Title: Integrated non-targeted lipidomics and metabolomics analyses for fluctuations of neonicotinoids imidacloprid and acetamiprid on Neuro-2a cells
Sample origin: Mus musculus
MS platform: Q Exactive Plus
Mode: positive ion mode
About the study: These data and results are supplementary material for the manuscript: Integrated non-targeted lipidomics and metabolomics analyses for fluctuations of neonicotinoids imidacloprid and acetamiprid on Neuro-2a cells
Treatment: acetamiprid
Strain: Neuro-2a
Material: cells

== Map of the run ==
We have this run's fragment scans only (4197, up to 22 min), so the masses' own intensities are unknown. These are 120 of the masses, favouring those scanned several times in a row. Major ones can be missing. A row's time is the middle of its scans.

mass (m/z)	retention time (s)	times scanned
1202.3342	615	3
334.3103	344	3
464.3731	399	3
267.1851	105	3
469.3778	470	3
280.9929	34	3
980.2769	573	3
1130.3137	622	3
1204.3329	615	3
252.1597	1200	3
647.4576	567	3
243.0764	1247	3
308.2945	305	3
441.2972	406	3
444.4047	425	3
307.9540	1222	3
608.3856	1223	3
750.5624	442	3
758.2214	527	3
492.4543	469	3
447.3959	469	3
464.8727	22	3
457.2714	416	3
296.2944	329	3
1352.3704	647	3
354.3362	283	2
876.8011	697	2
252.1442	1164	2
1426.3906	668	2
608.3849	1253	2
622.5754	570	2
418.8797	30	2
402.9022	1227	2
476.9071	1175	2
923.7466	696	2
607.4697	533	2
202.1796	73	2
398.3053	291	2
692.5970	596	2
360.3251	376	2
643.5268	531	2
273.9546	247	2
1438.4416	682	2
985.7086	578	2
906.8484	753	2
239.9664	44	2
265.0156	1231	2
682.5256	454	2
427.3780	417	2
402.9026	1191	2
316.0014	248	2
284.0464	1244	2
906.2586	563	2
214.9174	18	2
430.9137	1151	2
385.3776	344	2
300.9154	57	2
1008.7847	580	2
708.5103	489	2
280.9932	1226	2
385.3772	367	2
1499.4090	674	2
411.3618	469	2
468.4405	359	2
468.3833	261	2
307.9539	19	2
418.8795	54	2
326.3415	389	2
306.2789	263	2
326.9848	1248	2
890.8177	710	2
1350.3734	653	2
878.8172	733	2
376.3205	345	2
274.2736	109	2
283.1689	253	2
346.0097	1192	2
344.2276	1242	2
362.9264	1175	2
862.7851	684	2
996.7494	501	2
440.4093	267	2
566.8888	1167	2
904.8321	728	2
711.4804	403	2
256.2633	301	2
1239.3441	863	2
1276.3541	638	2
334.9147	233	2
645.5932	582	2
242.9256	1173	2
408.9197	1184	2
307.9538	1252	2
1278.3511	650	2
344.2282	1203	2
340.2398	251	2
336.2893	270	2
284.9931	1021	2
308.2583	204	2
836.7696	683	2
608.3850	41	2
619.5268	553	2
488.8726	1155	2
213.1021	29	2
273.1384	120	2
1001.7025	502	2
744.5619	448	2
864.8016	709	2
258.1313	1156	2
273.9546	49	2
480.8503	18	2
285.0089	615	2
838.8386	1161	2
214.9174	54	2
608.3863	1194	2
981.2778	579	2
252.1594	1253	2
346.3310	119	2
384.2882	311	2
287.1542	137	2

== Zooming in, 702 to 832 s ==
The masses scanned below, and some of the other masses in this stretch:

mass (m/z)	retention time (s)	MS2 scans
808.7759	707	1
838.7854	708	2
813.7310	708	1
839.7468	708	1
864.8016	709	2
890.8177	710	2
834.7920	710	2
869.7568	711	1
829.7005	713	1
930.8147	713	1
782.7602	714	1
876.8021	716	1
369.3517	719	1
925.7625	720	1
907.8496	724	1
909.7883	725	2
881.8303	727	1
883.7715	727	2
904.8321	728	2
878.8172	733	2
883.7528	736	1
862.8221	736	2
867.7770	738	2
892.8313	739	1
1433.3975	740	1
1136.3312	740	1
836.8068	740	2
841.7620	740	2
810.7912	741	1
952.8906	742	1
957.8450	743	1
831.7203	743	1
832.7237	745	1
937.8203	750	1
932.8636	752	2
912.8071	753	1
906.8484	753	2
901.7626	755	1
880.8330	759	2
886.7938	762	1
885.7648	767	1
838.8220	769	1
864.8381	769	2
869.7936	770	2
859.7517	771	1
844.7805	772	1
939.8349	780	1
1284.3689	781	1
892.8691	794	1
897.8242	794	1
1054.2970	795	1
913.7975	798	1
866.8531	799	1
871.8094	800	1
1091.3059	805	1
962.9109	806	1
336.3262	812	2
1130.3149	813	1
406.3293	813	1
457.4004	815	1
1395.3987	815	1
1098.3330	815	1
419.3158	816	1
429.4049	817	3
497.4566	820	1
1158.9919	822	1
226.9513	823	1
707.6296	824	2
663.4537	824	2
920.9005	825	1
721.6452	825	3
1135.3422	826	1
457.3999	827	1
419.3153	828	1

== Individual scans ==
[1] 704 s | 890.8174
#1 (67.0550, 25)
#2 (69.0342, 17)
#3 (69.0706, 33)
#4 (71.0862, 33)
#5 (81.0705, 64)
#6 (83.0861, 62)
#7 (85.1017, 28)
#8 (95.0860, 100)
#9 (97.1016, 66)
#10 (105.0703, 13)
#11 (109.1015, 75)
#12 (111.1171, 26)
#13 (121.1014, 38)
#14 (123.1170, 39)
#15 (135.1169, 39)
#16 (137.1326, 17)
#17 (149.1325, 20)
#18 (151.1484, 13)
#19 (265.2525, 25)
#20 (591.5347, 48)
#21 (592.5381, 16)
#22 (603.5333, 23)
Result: Lipid: TG 53:2 (C56H104O6, [M+NH4]+).
Peaks:
591.5347 C38H71O4+
265.2525 C18H33O+
151.1484 C11H19+
149.1325 C11H17+
137.1326 C10H17+
135.1169 C10H15+
121.1014 C9H13+
111.1171 C8H15+
109.1015 C8H13+
105.0703 C8H9+
97.1016 C7H13+
95.0860 C7H11+
85.1017 C6H13+
83.0861 C6H11+
81.0705 C6H9+
71.0862 C5H11+
69.0706 C5H9+
69.0342 C4H5O+
67.0550 C5H7+

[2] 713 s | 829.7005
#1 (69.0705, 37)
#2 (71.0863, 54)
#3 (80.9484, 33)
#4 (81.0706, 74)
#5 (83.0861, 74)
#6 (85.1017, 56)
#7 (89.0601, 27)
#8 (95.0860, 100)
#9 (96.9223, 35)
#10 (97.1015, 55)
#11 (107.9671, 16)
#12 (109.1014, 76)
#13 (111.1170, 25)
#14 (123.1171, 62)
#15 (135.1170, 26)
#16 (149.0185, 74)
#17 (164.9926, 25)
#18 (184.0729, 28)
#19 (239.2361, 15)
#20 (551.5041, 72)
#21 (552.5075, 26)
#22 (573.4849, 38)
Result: Low-mass fragments fit 135.1170 C10H15+, 111.1170 C8H15+, 109.1014 C8H13+, 97.1015 C7H13+, 95.0860 C7H11+, 89.0601 C4H9O2+, 85.1017 C6H13+, 83.0861 C6H11+, 81.0706 C6H9+, 71.0863 C5H11+, 69.0705 C5H9+.

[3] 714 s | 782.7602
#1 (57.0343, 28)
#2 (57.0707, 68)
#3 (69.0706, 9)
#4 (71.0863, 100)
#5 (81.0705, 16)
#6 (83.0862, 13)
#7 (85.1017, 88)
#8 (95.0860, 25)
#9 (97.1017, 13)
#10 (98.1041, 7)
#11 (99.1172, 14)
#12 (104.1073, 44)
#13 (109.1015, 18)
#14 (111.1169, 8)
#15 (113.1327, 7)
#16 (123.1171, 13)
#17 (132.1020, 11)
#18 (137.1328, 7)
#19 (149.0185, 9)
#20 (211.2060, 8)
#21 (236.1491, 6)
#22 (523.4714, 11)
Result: Ion formula C49H100NO5+; adduct and structure open. Likely class: Glycerolipids.
Peaks:
236.1491 C10H22NO5+
211.2060 C14H27O+
137.1328 C10H17+
113.1327 C8H17+
111.1169 C8H15+
109.1015 C8H13+
99.1172 C7H15+
97.1017 C7H13+
95.0860 C7H11+
85.1017 C6H13+
83.0862 C6H11+
81.0705 C6H9+
71.0863 C5H11+
69.0706 C5H9+
57.0707 C4H9+
57.0343 C3H5O+

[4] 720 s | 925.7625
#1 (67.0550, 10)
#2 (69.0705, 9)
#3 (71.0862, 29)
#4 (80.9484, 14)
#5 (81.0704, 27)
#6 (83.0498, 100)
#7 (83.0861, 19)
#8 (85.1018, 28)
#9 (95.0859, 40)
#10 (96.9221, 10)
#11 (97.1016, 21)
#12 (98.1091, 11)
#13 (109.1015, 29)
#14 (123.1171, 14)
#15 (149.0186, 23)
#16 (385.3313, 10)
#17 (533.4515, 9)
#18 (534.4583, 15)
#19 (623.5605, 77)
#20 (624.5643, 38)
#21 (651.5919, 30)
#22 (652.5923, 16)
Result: Ion formula probably C57H106KO6+.
Peaks:
651.5919 C41H79O5+
623.5605 C39H75O5+
534.4583 C36H63K+•
533.4515 C36H62K+
385.3313 C23H45O4+
109.1015 C8H13+
97.1016 C7H13+
95.0859 C7H11+
85.1018 C6H13+
83.0861 C6H11+
83.0498 C5H7O+
81.0704 C6H9+
71.0862 C5H11+
69.0705 C5H9+
67.0550 C5H7+

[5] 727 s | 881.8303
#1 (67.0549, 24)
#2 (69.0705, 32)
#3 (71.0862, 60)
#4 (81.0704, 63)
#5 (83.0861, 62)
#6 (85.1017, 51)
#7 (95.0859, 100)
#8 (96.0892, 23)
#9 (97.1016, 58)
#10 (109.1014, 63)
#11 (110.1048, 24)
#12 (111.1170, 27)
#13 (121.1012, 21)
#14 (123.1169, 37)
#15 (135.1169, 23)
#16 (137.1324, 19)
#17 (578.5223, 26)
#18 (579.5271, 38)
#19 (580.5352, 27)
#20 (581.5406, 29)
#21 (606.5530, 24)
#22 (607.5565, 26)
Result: Ion formula C54H109N2O6+; adduct and structure open. This ion alone may not settle the call.
Peaks:
137.1324 C10H17+
135.1169 C10H15+
121.1012 C9H13+
111.1170 C8H15+
109.1014 C8H13+
97.1016 C7H13+
95.0859 C7H11+
85.1017 C6H13+
83.0861 C6H11+
81.0704 C6H9+
71.0862 C5H11+
69.0705 C5H9+
67.0549 C5H7+

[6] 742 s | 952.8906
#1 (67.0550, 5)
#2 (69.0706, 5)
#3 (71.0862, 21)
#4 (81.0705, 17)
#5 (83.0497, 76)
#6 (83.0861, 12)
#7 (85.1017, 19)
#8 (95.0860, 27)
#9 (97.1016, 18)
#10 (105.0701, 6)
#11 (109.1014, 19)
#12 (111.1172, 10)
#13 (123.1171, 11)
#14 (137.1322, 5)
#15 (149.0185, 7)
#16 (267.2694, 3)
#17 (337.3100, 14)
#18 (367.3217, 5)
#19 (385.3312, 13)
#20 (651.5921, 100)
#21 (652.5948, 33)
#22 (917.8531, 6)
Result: Ion formula probably C59H118NO7+.
Peaks:
917.8531 C59H113O6+ (loss of H2O + NH3)
651.5921 C41H79O5+
385.3312 C23H45O4+
367.3217 C23H43O3+
337.3100 C22H41O2+
137.1322 C10H17+
111.1172 C8H15+
109.1014 C8H13+
105.0701 C8H9+
97.1016 C7H13+
95.0860 C7H11+
85.1017 C6H13+
83.0861 C6H11+
83.0497 C5H7O+
81.0705 C6H9+
71.0862 C5H11+
69.0706 C5H9+
67.0550 C5H7+

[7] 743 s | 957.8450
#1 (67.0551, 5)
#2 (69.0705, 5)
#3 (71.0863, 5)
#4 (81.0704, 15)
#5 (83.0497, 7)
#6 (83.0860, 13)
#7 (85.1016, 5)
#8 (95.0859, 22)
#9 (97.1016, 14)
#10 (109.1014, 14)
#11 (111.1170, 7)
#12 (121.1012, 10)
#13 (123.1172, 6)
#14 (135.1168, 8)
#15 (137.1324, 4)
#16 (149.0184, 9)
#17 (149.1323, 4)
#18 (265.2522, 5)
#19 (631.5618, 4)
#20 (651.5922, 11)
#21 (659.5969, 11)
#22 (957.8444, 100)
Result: Low-mass fragments fit 149.1323 C11H17+, 137.1324 C10H17+, 135.1168 C10H15+, 121.1012 C9H13+, 111.1170 C8H15+, 109.1014 C8H13+, 97.1016 C7H13+, 95.0859 C7H11+, 85.1016 C6H13+, 83.0860 C6H11+, 83.0497 C5H7O+, 81.0704 C6H9+, 71.0863 C5H11+, 69.0705 C5H9+, 67.0551 C5H7+.

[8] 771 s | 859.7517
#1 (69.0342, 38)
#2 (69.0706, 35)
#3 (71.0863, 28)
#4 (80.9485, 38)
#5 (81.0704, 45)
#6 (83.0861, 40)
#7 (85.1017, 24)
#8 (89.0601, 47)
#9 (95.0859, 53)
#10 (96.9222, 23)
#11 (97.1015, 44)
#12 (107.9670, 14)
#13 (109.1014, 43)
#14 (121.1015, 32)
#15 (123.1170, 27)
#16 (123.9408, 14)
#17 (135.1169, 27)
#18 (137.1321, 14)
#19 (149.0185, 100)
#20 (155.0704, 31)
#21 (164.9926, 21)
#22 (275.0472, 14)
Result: Ion formula C53H104KO5+; adduct and structure open. Likely class: Glycerolipids. This ion alone may not settle the call.
Peaks:
155.0704 C8H11O3+
137.1321 C10H17+
135.1169 C10H15+
121.1015 C9H13+
109.1014 C8H13+
97.1015 C7H13+
95.0859 C7H11+
85.1017 C6H13+
83.0861 C6H11+
81.0704 C6H9+
71.0863 C5H11+
69.0706 C5H9+
69.0342 C4H5O+

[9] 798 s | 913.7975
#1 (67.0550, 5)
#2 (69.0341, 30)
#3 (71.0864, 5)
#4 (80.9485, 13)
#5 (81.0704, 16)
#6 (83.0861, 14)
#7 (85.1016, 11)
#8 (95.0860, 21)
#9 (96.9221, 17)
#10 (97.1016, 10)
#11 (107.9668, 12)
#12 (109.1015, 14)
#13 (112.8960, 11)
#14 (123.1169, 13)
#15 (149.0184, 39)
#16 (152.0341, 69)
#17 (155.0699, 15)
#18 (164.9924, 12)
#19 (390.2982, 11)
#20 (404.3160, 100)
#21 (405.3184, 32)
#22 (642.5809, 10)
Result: Low-mass fragments fit 109.1015 C8H13+, 97.1016 C7H13+, 95.0860 C7H11+, 85.1016 C6H13+, 83.0861 C6H11+, 81.0704 C6H9+, 71.0864 C5H11+, 69.0341 C4H5O+, 67.0550 C5H7+.

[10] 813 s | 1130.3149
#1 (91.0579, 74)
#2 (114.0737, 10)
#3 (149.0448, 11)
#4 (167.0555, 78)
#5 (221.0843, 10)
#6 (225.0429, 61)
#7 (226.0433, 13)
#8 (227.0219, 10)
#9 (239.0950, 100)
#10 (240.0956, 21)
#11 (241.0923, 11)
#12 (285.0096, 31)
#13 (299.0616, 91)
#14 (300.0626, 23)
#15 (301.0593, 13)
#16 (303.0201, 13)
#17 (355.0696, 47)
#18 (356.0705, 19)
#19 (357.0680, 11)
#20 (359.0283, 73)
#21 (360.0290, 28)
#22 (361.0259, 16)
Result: Likely siloxane background ion.

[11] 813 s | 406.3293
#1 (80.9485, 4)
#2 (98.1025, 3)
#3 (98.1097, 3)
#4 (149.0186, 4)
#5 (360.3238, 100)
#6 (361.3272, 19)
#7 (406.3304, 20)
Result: Ion formula probably C23H45NNaO3+. This scan alone may not settle the call.
Peaks:
406.3304 C23H45NNaO3+ (precursor)
360.3238 C22H43NNaO+ (loss of CH2O2)

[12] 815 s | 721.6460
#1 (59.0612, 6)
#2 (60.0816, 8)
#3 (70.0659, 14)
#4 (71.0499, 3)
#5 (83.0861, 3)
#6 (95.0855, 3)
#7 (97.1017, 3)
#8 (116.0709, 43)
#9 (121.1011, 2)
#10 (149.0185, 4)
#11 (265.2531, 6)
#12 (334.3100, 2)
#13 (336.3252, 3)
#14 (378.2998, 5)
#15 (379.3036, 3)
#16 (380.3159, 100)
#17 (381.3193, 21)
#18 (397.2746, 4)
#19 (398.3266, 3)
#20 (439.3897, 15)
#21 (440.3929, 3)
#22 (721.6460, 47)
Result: Low-mass fragments fit 116.0709 C5H10NO2+, 70.0659 C4H8N+, 60.0816 C3H10N+, 59.0612 C2H7N2+. Ranked ion formulas (unconfirmed): C44H85N2O5+ 0.14.

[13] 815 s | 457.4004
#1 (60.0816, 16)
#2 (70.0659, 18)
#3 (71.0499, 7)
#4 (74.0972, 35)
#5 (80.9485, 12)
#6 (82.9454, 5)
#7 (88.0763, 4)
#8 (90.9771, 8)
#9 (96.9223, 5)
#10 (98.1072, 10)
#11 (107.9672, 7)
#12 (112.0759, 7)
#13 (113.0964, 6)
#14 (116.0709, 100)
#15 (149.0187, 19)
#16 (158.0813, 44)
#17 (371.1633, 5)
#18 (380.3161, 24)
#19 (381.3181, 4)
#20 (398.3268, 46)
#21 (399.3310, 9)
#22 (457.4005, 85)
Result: Low-mass fragments fit 158.0813 C7H12NO3+, 116.0709 C5H10NO2+, 113.0964 C7H13O+, 112.0759 C6H10NO+, 74.0972 C4H12N+, 71.0499 C4H7O+, 70.0659 C4H8N+, 60.0816 C3H10N+. Ranked ion formulas (unconfirmed): C26H53N2O4+ 0.29.

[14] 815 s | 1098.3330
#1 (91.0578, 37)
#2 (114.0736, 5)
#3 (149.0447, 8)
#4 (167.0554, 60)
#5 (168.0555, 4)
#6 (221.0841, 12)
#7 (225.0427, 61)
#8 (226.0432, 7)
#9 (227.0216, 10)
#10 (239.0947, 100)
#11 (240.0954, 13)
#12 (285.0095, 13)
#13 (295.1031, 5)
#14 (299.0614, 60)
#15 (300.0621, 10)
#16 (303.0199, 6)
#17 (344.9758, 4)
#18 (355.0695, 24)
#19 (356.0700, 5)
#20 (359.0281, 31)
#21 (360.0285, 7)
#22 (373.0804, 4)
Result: Likely siloxane background ion.

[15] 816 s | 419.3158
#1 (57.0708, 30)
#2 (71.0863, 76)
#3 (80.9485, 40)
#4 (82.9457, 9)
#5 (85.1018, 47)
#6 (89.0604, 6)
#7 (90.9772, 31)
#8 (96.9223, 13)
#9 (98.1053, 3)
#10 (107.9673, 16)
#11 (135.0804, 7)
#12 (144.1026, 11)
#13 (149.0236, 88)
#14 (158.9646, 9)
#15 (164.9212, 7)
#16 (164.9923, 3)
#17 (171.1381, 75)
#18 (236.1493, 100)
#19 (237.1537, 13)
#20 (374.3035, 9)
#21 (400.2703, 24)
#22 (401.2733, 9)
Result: Low-mass fragments fit 144.1026 C7H14NO2+, 89.0604 C4H9O2+, 85.1018 C6H13+, 71.0863 C5H11+.

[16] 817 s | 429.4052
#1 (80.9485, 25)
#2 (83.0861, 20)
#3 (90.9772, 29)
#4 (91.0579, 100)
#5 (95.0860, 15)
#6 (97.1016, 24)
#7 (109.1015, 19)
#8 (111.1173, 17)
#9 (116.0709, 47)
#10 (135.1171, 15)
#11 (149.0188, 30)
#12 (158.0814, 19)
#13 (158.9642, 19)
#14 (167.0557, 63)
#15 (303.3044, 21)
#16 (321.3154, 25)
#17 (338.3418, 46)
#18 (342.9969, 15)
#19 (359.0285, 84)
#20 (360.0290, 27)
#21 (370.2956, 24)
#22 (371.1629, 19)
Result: Low-mass fragments fit 158.0814 C7H12NO3+, 135.1171 C10H15+, 116.0709 C5H10NO2+, 111.1173 C8H15+, 109.1015 C8H13+, 97.1016 C7H13+, 95.0860 C7H11+, 83.0861 C6H11+.

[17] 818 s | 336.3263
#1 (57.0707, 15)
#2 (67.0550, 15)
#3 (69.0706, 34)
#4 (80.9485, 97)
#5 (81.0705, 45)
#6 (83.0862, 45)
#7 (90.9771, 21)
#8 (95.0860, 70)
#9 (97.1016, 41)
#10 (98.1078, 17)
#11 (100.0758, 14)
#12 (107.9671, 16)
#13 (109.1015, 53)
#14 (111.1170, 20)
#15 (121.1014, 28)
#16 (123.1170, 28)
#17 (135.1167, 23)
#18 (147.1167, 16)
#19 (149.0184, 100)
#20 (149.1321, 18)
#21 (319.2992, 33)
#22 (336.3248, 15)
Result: Ion formula probably C22H42NO+.
Peaks:
336.3248 C22H42NO+ (precursor)
319.2992 C22H39O+ (loss of NH3)
149.1321 C11H17+ (loss of C11H25NO)
147.1167 C11H15+
135.1167 C10H15+
121.1014 C9H13+
111.1170 C8H15+
109.1015 C8H13+
100.0758 C5H10NO+
97.1016 C7H13+
95.0860 C7H11+
83.0862 C6H11+
81.0705 C6H9+
69.0706 C5H9+
67.0550 C5H7+
57.0707 C4H9+

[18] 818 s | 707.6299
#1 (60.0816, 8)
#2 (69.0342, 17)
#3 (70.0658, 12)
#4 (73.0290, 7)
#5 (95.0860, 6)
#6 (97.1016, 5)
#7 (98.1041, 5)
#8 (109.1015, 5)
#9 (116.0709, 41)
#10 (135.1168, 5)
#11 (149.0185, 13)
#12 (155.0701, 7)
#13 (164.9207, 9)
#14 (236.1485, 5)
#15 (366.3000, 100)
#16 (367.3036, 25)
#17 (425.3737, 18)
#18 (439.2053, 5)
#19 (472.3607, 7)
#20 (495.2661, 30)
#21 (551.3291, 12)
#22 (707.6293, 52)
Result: Low-mass fragments fit 116.0709 C5H10NO2+, 109.1015 C8H13+, 97.1016 C7H13+, 95.0860 C7H11+, 73.0290 C3H5O2+, 70.0658 C4H8N+, 69.0342 C4H5O+, 60.0816 C3H10N+. Ranked ion formulas (unconfirmed): C43H83N2O5+ 0.14.

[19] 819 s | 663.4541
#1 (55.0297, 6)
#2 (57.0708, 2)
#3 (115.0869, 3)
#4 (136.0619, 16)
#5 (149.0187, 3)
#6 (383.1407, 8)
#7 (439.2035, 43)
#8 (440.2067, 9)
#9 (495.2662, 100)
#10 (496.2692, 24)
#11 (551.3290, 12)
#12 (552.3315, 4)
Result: [M+H]+ of C42H63O4P, probably Tris(2,4-di-tert-butylphenyl)phosphate, CC(C)(C)c1ccc(OP(=O)(Oc2ccc(C(C)(C)C)cc2C(C)(C)C)Oc2ccc(C(C)(C)C)cc2C(C)(C)C)c(C(C)(C)C)c1. Likely class: Organic phosphoric acids and derivatives.
Possible structures for C42H63O4P [M+H]+ (probability):
Tris(2,4-di-tert-butylphenyl)phosphate, CC(C)(C)c1ccc(OP(=O)(Oc2ccc(C(C)(C)C)cc2C(C)(C)C)Oc2ccc(C(C)(C)C)cc2C(C)(C)C)c(C(C)(C)C)c1 (0.80)
something else (0.20)
Peaks:
551.3290 C34H48O4P+ (loss of C8H16)
495.2662 C30H40O4P+ (loss of C12H24)
439.2035 C26H32O4P+
383.1407 C22H24O4P+

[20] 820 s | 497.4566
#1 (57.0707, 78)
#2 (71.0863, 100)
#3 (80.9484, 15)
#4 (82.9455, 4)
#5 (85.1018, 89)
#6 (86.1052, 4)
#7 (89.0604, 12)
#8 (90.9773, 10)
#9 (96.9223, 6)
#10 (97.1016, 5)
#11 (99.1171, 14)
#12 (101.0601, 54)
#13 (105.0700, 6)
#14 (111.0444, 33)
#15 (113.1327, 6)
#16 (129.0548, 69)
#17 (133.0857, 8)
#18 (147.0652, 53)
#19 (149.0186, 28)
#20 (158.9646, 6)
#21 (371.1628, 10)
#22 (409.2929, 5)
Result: Ranked ion formulas (unconfirmed): C31H61O4+ 0.89. If right, neutral C31H60O4, [M+H]+. Assuming C31H61O4+: peaks explained: 147.0652 C6H11O4+, 129.0548 C6H9O3+, 113.1327 C8H17+, 111.0444 C6H7O2+, 105.0700 C8H9+, 101.0601 C5H9O2+, 99.1171 C7H15+, 97.1016 C7H13+, 85.1018 C6H13+, 71.0863 C5H11+, 57.0707 C4H9+.

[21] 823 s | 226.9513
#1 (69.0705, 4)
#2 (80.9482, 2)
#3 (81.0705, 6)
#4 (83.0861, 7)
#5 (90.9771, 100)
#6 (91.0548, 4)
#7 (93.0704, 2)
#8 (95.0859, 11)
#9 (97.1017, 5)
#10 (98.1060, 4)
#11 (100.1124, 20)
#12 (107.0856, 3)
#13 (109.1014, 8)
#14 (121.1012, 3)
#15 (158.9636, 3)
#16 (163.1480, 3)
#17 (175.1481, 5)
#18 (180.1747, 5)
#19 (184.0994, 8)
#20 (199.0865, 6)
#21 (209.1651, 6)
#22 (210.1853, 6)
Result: Likely salt cluster ion.

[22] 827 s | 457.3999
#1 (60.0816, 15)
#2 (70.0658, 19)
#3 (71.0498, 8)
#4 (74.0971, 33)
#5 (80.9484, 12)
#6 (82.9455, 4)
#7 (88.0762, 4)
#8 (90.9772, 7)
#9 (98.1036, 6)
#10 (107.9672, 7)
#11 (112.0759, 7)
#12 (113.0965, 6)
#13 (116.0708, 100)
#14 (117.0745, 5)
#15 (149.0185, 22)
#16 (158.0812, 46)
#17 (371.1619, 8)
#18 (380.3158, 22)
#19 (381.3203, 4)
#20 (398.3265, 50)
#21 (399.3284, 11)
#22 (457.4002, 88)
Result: Neutral losses: C3H9N to 398.3265. Low-mass fragments fit 116.0708 C5H10NO2+, 113.0965 C7H13O+, 112.0759 C6H10NO+, 74.0971 C4H12N+, 71.0498 C4H7O+, 70.0658 C4H8N+, 60.0816 C3H10N+. Ranked ion formulas (unconfirmed): C26H53N2O4+ 0.47.

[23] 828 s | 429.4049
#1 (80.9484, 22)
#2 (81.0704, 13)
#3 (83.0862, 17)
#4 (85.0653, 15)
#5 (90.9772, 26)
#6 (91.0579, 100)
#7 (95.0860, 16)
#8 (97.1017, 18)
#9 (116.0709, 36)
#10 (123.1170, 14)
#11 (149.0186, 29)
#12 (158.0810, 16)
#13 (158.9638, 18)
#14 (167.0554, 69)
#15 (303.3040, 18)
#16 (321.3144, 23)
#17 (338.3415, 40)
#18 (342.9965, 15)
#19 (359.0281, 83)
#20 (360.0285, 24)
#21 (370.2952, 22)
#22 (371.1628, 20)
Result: Low-mass fragments fit 116.0709 C5H10NO2+, 97.1017 C7H13+, 95.0860 C7H11+, 85.0653 C5H9O+, 83.0862 C6H11+, 81.0704 C6H9+.

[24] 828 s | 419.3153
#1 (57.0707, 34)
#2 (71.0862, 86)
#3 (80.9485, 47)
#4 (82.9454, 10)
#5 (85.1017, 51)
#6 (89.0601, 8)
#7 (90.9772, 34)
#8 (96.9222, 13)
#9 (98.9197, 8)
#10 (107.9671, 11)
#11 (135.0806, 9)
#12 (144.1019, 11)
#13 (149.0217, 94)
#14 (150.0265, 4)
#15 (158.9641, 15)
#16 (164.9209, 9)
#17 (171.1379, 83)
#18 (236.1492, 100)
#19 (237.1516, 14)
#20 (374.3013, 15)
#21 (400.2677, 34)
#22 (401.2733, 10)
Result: Low-mass fragments fit 135.0806 C9H11O+, 89.0601 C4H9O2+, 85.1017 C6H13+, 71.0862 C5H11+, 57.0707 C4H9+.

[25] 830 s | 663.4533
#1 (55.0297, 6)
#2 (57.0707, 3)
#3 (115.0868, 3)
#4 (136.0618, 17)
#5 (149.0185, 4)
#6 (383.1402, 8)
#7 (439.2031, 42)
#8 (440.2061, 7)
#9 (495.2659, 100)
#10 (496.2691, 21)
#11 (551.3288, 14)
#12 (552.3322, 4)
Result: [M+H]+ of C42H63O4P, probably Tris(2,4-di-tert-butylphenyl)phosphate, CC(C)(C)c1ccc(OP(=O)(Oc2ccc(C(C)(C)C)cc2C(C)(C)C)Oc2ccc(C(C)(C)C)cc2C(C)(C)C)c(C(C)(C)C)c1. Likely class: Organic phosphoric acids and derivatives.
Possible structures for C42H63O4P [M+H]+ (probability):
Tris(2,4-di-tert-butylphenyl)phosphate, CC(C)(C)c1ccc(OP(=O)(Oc2ccc(C(C)(C)C)cc2C(C)(C)C)Oc2ccc(C(C)(C)C)cc2C(C)(C)C)c(C(C)(C)C)c1 (0.80)
something else (0.20)
Peaks:
551.3288 C34H48O4P+ (loss of C8H16)
495.2659 C30H40O4P+ (loss of C12H24)
439.2031 C26H32O4P+
383.1402 C22H24O4P+

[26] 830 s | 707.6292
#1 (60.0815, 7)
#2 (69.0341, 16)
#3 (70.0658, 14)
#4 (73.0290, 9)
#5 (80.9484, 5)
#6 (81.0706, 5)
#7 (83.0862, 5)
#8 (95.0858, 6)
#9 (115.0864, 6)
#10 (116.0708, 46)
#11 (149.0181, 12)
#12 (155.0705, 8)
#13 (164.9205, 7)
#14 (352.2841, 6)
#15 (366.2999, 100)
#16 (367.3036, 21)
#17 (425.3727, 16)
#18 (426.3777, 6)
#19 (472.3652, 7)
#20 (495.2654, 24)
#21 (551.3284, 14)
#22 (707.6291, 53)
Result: Ranked ion formulas (unconfirmed): C43H83N2O5+ 0.71. Assuming C43H83N2O5+: fragment formulas: 366.2999 C22H40NO3+, 352.2841 C21H38NO3+, 155.0705 C8H11O3+, 116.0708 C5H10NO2+, 115.0864 C5H11N2O+, 95.0858 C7H11+, 83.0862 C6H11+, 81.0706 C6H9+, 73.0290 C3H5O2+, 70.0658 C4H8N+, 69.0341 C4H5O+, 60.0815 C3H10N+.

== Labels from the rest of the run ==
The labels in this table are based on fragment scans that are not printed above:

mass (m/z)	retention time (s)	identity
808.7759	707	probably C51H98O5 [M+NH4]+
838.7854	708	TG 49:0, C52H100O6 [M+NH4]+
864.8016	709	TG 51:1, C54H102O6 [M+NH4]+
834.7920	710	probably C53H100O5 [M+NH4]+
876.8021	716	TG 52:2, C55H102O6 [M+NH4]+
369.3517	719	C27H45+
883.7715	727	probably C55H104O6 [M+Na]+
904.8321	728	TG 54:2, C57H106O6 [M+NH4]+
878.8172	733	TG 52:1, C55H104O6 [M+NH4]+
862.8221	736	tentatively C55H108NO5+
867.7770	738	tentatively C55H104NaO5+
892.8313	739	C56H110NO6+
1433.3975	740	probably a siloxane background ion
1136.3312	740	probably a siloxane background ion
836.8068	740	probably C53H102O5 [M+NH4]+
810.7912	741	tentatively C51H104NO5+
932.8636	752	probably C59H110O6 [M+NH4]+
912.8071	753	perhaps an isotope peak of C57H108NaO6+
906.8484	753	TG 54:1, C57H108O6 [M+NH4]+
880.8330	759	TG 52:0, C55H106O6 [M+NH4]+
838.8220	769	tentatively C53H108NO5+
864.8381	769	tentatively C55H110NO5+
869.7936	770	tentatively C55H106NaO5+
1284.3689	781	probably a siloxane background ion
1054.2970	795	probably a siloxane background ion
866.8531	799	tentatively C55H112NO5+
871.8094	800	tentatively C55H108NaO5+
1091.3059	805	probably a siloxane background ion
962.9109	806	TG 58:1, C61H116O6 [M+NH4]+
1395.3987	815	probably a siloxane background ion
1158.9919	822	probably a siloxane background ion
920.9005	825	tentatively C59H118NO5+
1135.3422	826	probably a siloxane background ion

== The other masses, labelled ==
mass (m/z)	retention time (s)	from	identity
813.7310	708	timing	probably [M+Na]+ of the molecule that gives 808.7759 (C51H98O5)
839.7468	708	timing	probably [M+Na]+ of the molecule that gives 834.7920 (C53H100O5)
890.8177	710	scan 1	TG 53:2, C56H104O6 [M+NH4]+
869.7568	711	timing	probably [M+Na]+ of the molecule that gives 864.8016 (TG 51:1)
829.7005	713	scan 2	not assigned
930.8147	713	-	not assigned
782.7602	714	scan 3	C49H100NO5+
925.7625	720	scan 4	tentatively C57H106KO6+
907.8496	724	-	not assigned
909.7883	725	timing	probably [M+Na]+ of the molecule that gives 904.8321 (TG 54:2)
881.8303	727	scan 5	probably C54H109N2O6+
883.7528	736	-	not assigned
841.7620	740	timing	probably [M+Na]+ of the molecule that gives 836.8068 (C53H102O5)
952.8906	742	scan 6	tentatively C59H118NO7+
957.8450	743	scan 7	not assigned
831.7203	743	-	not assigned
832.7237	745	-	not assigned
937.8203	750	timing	probably [M+Na]+ of the molecule that gives 932.8636 (C59H110O6)
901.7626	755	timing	probably [M+K]+ of the molecule that gives 880.8330 (TG 52:0)
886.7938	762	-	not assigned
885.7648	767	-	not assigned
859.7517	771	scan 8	probably C53H104KO5+
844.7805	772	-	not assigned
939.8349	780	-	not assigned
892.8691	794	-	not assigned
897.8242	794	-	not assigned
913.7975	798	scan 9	not assigned
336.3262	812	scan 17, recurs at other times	tentatively C22H42NO+ (perhaps background, or a peak's tail)
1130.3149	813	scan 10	probably a siloxane background ion
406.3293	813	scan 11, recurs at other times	tentatively C23H45NNaO3+ (perhaps background, or a peak's tail)
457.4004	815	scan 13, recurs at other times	not assigned (perhaps background, or a peak's tail)
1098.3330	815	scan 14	probably a siloxane background ion
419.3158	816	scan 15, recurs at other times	not assigned (perhaps background, or a peak's tail)
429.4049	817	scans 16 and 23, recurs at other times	not assigned (perhaps background, or a peak's tail)
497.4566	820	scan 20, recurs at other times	not assigned (perhaps background, or a peak's tail)
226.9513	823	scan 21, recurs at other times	probably a salt cluster ion (perhaps background, or a peak's tail)
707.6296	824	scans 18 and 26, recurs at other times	not assigned (perhaps background, or a peak's tail)
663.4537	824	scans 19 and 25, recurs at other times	likely Tris(2,4-di-tert-butylphenyl)phosphate, C42H63O4P [M+H]+, usually a lab contaminant (perhaps background, or a peak's tail)
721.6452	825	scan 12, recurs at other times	not assigned (perhaps background, or a peak's tail)
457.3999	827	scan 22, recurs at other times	not assigned (perhaps background, or a peak's tail)
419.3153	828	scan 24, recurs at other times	not assigned (perhaps background, or a peak's tail)

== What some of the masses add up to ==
- At 707 s, 2 masses probably come from one molecule, C51H98O5: 808.7759 [M+NH4]+ and 813.7310 [M+Na]+.
- At 709 s, 2 masses probably come from one molecule, TG 51:1 (C54H102O6): 864.8016 [M+NH4]+ and 869.7568 [M+Na]+.
- At 710 s, 2 masses probably come from one molecule, C53H100O5: 834.7920 [M+NH4]+ and 839.7468 [M+Na]+.
- At 728 s, 2 masses probably come from one molecule, TG 54:2 (C57H106O6): 904.8321 [M+NH4]+ and 909.7883 [M+Na]+.
- At 740 s, 2 masses probably come from one molecule, C53H102O5: 836.8068 [M+NH4]+ and 841.7620 [M+Na]+.
- At 752 s, 2 masses probably come from one molecule, C59H110O6: 932.8636 [M+NH4]+ and 937.8203 [M+Na]+.
- At 759 s, 2 masses probably come from one molecule, TG 52:0 (C55H106O6): 880.8330 [M+NH4]+ and 901.7626 [M+K]+.